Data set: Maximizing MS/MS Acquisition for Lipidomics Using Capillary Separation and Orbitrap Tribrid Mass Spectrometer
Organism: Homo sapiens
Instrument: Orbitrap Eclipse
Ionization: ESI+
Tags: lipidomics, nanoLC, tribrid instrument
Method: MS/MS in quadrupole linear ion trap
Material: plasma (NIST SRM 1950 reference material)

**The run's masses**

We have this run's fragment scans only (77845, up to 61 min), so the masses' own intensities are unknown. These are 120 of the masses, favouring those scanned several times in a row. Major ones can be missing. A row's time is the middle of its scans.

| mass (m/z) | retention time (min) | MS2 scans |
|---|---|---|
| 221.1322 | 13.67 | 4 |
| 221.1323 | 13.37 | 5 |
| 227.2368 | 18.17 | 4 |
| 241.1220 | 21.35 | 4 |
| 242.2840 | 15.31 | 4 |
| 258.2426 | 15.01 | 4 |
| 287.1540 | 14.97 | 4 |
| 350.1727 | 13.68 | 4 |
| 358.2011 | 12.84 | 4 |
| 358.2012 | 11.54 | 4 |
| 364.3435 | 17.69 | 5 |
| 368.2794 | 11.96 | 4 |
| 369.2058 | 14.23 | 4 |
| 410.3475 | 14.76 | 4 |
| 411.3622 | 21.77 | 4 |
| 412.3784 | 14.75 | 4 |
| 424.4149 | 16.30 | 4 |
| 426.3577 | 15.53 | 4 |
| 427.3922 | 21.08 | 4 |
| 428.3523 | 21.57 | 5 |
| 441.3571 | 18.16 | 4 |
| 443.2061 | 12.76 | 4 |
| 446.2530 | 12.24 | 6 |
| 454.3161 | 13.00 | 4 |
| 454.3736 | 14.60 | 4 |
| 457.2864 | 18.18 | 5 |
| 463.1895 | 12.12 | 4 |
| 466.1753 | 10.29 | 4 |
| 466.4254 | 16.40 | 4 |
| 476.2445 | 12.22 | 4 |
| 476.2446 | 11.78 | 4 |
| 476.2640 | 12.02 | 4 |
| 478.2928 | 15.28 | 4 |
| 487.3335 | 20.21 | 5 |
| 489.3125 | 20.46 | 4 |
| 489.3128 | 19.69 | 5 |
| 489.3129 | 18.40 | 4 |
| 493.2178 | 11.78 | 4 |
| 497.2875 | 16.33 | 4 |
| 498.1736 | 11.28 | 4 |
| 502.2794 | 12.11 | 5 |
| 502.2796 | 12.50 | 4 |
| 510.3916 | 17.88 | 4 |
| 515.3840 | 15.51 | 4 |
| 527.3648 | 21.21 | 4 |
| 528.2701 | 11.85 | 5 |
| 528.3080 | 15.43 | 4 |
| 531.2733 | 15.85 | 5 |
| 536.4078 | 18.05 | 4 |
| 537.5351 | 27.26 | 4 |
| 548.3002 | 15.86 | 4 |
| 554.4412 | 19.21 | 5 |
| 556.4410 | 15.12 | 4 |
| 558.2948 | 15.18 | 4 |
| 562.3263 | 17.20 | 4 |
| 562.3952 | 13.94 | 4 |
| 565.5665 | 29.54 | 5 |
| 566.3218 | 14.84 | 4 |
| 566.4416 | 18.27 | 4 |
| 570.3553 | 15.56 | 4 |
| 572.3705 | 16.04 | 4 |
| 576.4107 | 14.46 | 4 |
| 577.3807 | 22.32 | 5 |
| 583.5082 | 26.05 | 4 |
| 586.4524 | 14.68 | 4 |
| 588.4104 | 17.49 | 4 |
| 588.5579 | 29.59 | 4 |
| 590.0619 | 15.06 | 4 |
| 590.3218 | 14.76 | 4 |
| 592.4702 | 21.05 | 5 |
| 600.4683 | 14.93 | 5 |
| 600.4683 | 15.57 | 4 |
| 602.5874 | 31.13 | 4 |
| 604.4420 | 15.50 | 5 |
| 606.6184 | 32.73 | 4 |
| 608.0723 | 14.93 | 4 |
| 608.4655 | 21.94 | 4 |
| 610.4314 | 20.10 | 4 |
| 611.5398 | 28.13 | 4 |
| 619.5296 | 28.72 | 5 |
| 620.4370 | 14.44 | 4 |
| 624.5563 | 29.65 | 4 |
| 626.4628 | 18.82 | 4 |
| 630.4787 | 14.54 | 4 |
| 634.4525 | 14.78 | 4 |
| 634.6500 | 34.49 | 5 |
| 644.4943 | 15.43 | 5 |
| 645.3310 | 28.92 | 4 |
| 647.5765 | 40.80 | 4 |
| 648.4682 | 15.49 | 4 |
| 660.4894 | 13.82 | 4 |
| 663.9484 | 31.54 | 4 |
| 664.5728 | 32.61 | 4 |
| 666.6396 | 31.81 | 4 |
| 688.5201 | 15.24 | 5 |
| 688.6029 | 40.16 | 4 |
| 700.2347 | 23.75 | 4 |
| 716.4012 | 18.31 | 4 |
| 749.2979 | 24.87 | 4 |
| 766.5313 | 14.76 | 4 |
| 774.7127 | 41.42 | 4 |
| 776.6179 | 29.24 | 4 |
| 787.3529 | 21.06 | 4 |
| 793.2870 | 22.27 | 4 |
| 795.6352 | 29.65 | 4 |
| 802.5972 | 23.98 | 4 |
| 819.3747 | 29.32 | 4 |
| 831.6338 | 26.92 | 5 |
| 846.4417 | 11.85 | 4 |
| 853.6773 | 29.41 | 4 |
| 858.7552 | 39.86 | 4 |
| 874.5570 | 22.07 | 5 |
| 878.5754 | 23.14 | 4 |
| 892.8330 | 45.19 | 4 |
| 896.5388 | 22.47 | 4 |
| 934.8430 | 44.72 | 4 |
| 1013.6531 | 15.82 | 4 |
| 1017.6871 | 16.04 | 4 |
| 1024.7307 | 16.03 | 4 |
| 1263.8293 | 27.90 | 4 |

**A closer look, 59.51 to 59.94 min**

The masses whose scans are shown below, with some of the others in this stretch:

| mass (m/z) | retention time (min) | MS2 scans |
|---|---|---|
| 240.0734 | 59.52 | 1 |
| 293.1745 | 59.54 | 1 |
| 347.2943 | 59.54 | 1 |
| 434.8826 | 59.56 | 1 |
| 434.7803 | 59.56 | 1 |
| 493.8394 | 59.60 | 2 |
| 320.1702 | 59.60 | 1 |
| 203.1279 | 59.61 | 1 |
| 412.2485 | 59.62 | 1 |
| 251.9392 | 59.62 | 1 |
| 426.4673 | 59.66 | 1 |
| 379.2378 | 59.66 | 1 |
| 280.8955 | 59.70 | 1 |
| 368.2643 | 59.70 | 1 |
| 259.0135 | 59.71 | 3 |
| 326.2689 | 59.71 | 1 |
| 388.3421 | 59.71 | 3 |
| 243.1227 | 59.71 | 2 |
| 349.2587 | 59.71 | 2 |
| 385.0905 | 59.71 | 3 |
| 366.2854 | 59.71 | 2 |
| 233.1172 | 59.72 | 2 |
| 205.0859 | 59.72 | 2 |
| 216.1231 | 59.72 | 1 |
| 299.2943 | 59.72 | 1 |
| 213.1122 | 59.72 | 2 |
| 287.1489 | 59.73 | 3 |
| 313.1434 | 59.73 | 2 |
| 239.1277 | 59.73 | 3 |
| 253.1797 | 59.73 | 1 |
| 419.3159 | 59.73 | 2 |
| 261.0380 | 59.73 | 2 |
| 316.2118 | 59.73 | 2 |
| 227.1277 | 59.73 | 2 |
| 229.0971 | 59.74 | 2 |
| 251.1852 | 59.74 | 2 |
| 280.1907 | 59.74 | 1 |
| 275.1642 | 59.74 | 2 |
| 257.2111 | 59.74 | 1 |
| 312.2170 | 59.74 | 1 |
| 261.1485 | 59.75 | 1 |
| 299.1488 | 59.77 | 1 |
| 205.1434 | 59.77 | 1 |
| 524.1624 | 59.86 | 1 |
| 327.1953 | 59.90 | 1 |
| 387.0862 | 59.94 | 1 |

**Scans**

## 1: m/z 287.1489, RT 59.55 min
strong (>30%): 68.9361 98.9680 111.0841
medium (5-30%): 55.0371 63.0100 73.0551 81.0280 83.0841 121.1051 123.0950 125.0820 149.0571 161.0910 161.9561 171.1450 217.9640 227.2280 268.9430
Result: No confident match or formula.

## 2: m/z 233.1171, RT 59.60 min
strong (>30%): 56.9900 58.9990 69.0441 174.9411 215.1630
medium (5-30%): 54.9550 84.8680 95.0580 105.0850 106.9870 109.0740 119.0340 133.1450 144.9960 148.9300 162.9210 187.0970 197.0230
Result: Best ion formula, uncertain: C14H17O3+. This ion alone may not settle the call. Some main peaks are unassigned, so the spectrum may be mixed.

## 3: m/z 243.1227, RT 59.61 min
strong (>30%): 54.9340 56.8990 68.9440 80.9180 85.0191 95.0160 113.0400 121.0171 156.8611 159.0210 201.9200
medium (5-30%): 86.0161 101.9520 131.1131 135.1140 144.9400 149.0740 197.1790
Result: Unassigned.

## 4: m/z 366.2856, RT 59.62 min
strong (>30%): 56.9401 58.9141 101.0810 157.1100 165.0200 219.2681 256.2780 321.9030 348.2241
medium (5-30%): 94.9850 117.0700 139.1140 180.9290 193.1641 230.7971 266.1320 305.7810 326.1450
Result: No annotation.

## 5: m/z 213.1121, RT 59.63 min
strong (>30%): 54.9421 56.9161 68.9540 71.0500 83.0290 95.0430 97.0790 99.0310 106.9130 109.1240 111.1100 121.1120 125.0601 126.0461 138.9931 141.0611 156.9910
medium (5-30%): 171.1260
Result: Best ion formula, uncertain: C11H17O4+. Some main peaks are unassigned, so the spectrum may be mixed.

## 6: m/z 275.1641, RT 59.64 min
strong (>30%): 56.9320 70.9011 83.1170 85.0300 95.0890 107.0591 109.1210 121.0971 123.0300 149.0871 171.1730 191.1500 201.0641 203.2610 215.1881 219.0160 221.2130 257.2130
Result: Unassigned.

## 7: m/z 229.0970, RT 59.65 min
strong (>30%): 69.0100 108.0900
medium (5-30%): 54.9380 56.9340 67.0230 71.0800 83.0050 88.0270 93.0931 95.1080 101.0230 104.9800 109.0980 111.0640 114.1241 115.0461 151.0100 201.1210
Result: Best ion formula, uncertain: C13H13N2O2+. A better scan would help confirm this.

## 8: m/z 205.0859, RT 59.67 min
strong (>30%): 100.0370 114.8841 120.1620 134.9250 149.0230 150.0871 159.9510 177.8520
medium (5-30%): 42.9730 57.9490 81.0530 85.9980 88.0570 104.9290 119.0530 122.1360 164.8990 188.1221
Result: Best ion formula, uncertain: C12H13O3+. A better scan would help confirm this. Some main peaks are unassigned, so the spectrum may be mixed.

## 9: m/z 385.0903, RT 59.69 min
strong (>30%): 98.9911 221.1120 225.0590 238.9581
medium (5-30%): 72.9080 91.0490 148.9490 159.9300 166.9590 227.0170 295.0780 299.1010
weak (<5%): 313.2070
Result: Reads as siloxane background ion. A better scan would help confirm this.

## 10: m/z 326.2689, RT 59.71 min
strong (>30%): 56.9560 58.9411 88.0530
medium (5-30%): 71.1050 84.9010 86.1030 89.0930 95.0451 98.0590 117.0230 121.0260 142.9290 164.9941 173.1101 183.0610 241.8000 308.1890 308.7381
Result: Best ion formula, uncertain: C19H36NO3+. Some main peaks are unassigned, so the spectrum may be mixed.

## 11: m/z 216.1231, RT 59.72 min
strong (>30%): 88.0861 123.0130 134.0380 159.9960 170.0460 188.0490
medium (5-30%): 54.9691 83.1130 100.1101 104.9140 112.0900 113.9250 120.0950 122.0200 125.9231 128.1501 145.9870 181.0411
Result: Best ion formula, uncertain: C10H18NO4+. Some main peaks are unassigned, so the spectrum may be mixed.

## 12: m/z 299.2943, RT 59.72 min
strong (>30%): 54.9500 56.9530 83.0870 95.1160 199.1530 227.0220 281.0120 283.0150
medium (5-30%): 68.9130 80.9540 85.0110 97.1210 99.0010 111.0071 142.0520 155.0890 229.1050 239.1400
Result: Best ion formula, uncertain: C19H39O2+.

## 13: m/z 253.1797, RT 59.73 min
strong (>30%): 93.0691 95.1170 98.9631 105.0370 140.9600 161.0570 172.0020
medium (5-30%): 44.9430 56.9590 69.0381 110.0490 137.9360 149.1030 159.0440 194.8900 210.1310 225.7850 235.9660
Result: Not annotated.

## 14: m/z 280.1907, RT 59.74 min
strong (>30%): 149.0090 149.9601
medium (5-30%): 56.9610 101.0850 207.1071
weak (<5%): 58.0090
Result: Best ion formula, uncertain: C16H26NO3+. Some main peaks are unassigned, so the spectrum may be mixed.

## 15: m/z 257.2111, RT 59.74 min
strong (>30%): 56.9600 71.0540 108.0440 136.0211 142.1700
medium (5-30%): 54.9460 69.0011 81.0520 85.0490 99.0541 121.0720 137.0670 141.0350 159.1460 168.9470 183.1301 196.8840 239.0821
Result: Unassigned.

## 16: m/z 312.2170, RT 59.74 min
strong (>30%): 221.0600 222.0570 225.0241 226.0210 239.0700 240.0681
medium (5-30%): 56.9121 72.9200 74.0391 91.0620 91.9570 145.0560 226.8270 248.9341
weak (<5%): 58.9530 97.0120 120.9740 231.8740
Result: Best ion formula, uncertain: C17H30NO4+. Some main peaks are unassigned, so the spectrum may be mixed.

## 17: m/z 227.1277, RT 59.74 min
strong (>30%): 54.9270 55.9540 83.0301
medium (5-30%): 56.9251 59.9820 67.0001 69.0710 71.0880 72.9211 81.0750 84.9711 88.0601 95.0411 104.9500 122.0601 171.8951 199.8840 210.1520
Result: Ion formula C12H19O4+; adduct and structure open. A better scan would help confirm this. Some main peaks are unassigned, so the spectrum may be mixed.

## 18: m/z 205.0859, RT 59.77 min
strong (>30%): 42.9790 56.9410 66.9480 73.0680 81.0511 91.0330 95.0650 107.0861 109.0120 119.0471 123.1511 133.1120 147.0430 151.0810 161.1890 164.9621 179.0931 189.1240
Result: Best ion formula, uncertain: C12H13O3+. Some main peaks are unassigned, so the spectrum may be mixed.

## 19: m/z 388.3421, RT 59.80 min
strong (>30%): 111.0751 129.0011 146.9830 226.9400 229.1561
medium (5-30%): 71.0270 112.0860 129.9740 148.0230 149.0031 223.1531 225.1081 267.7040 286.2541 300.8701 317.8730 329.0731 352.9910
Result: Best ion formula, uncertain: C22H46NO4+. Some main peaks are unassigned, so the spectrum may be mixed.

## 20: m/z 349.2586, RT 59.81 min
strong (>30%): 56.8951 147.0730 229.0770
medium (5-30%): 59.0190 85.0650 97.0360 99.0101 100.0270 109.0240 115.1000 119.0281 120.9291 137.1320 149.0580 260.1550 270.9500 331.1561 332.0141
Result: Unassigned.

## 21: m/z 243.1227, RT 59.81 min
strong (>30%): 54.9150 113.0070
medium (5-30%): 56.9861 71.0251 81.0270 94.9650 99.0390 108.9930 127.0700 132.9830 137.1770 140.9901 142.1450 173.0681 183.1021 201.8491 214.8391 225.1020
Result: Best ion formula, uncertain: C12H19O5+. This ion alone may not settle the call. Some main peaks are unassigned, so the spectrum may be mixed.

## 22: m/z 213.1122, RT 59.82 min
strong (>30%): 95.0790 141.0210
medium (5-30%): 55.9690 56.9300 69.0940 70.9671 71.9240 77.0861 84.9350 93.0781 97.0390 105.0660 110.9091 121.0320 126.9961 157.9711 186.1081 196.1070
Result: Best ion formula, uncertain: C11H17O4+. This ion alone may not settle the call. Some main peaks are unassigned, so the spectrum may be mixed.

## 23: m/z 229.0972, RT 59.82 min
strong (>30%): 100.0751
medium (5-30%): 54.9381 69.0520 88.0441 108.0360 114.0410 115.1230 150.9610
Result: Best ion formula, uncertain: C13H13N2O2+.

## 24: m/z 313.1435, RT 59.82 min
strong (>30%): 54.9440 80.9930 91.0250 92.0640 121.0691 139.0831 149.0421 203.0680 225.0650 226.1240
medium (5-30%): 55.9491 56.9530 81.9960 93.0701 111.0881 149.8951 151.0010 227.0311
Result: No annotation.

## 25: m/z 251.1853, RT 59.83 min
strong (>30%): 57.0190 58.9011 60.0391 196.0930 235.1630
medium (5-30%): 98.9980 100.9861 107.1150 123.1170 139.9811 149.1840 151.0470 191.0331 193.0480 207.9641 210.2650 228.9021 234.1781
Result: Best ion formula, uncertain: C12H27O5+. This ion alone may not settle the call. Some main peaks are unassigned, so the spectrum may be mixed.

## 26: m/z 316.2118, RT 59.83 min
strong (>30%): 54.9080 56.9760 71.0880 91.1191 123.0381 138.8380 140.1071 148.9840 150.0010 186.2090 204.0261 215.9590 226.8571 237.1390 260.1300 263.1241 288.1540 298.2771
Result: Best ion formula, uncertain: C16H30NO5+. Some main peaks are unassigned, so the spectrum may be mixed.

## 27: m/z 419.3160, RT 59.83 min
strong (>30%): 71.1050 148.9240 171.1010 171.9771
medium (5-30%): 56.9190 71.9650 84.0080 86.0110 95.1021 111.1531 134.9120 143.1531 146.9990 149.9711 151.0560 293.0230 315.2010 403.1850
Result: No confident match or formula.

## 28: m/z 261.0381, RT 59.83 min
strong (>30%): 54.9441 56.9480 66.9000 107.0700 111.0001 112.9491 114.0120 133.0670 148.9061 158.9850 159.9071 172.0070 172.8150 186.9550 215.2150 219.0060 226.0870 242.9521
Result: Not annotated.

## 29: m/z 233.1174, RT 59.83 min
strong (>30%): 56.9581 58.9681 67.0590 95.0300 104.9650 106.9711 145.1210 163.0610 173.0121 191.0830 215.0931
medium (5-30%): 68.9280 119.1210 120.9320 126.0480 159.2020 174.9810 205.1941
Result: Best ion formula, uncertain: C14H17O3+. This ion alone may not settle the call. Some main peaks are unassigned, so the spectrum may be mixed.

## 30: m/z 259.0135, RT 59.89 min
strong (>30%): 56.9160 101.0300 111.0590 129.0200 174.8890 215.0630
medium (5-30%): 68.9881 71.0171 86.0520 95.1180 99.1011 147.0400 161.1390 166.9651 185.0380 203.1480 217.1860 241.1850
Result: Unknown.

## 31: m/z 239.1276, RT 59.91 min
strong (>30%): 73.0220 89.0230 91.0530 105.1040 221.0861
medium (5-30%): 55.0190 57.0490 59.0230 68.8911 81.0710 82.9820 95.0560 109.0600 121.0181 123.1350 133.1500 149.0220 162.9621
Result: Not annotated.

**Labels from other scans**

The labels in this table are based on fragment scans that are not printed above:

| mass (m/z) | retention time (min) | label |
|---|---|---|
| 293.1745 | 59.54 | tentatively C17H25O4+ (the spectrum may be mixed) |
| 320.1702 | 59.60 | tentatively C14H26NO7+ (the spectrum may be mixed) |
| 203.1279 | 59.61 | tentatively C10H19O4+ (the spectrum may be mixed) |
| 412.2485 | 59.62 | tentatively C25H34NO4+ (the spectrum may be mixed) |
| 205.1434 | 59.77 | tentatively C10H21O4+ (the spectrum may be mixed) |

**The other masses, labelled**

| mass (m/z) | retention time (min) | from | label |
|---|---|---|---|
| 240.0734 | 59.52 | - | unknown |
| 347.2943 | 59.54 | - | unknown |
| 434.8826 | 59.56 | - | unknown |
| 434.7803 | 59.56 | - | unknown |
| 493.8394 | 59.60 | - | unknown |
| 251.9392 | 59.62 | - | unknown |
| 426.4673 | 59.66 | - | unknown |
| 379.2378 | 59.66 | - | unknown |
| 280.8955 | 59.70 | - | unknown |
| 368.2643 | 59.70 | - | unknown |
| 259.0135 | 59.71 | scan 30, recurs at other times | unknown (perhaps background, or a peak's tail) |
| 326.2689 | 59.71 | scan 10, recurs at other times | tentatively C19H36NO3+ (the spectrum may be mixed) (perhaps background, or a peak's tail) |
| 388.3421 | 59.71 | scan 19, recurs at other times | tentatively C22H46NO4+ (the spectrum may be mixed) (perhaps background, or a peak's tail) |
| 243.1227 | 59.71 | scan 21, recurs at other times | tentatively C12H19O5+ (the spectrum may be mixed) (perhaps background, or a peak's tail) |
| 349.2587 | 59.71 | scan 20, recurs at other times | unknown (perhaps background, or a peak's tail) |
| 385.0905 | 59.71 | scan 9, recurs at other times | probably a siloxane background ion (perhaps background, or a peak's tail) |
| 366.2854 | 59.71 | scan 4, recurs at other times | unknown (perhaps background, or a peak's tail) |
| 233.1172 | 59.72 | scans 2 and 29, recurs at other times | tentatively C14H17O3+ (the spectrum may be mixed) (perhaps background, or a peak's tail) |
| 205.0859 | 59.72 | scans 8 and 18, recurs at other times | tentatively C12H13O3+ (the spectrum may be mixed) (perhaps background, or a peak's tail) |
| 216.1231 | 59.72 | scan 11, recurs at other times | tentatively C10H18NO4+ (the spectrum may be mixed) (perhaps background, or a peak's tail) |
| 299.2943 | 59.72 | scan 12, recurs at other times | tentatively C19H39O2+ (perhaps background, or a peak's tail) |
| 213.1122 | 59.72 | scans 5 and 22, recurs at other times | tentatively C11H17O4+ (the spectrum may be mixed) (perhaps background, or a peak's tail) |
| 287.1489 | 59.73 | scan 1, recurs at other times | unknown (perhaps background, or a peak's tail) |
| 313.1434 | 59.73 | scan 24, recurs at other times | unknown (perhaps background, or a peak's tail) |
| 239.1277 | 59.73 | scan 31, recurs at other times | unknown (perhaps background, or a peak's tail) |
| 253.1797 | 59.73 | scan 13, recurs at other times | unknown (perhaps background, or a peak's tail) |
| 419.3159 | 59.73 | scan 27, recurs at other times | unknown (perhaps background, or a peak's tail) |
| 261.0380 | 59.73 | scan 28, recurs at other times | unknown (perhaps background, or a peak's tail) |
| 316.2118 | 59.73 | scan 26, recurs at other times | tentatively C16H30NO5+ (the spectrum may be mixed) (perhaps background, or a peak's tail) |
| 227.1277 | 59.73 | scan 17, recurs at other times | probably C12H19O4+ (the spectrum may be mixed) (perhaps background, or a peak's tail) |
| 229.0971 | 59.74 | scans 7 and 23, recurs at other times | tentatively C13H13N2O2+ (perhaps background, or a peak's tail) |
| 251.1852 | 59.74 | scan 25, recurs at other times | tentatively C12H27O5+ (the spectrum may be mixed) (perhaps background, or a peak's tail) |
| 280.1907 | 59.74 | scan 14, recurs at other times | tentatively C16H26NO3+ (the spectrum may be mixed) (perhaps background, or a peak's tail) |
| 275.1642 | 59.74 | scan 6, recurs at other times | unknown (perhaps background, or a peak's tail) |
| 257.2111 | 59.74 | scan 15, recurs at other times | unknown (perhaps background, or a peak's tail) |
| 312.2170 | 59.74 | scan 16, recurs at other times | tentatively C17H30NO4+ (the spectrum may be mixed) (perhaps background, or a peak's tail) |
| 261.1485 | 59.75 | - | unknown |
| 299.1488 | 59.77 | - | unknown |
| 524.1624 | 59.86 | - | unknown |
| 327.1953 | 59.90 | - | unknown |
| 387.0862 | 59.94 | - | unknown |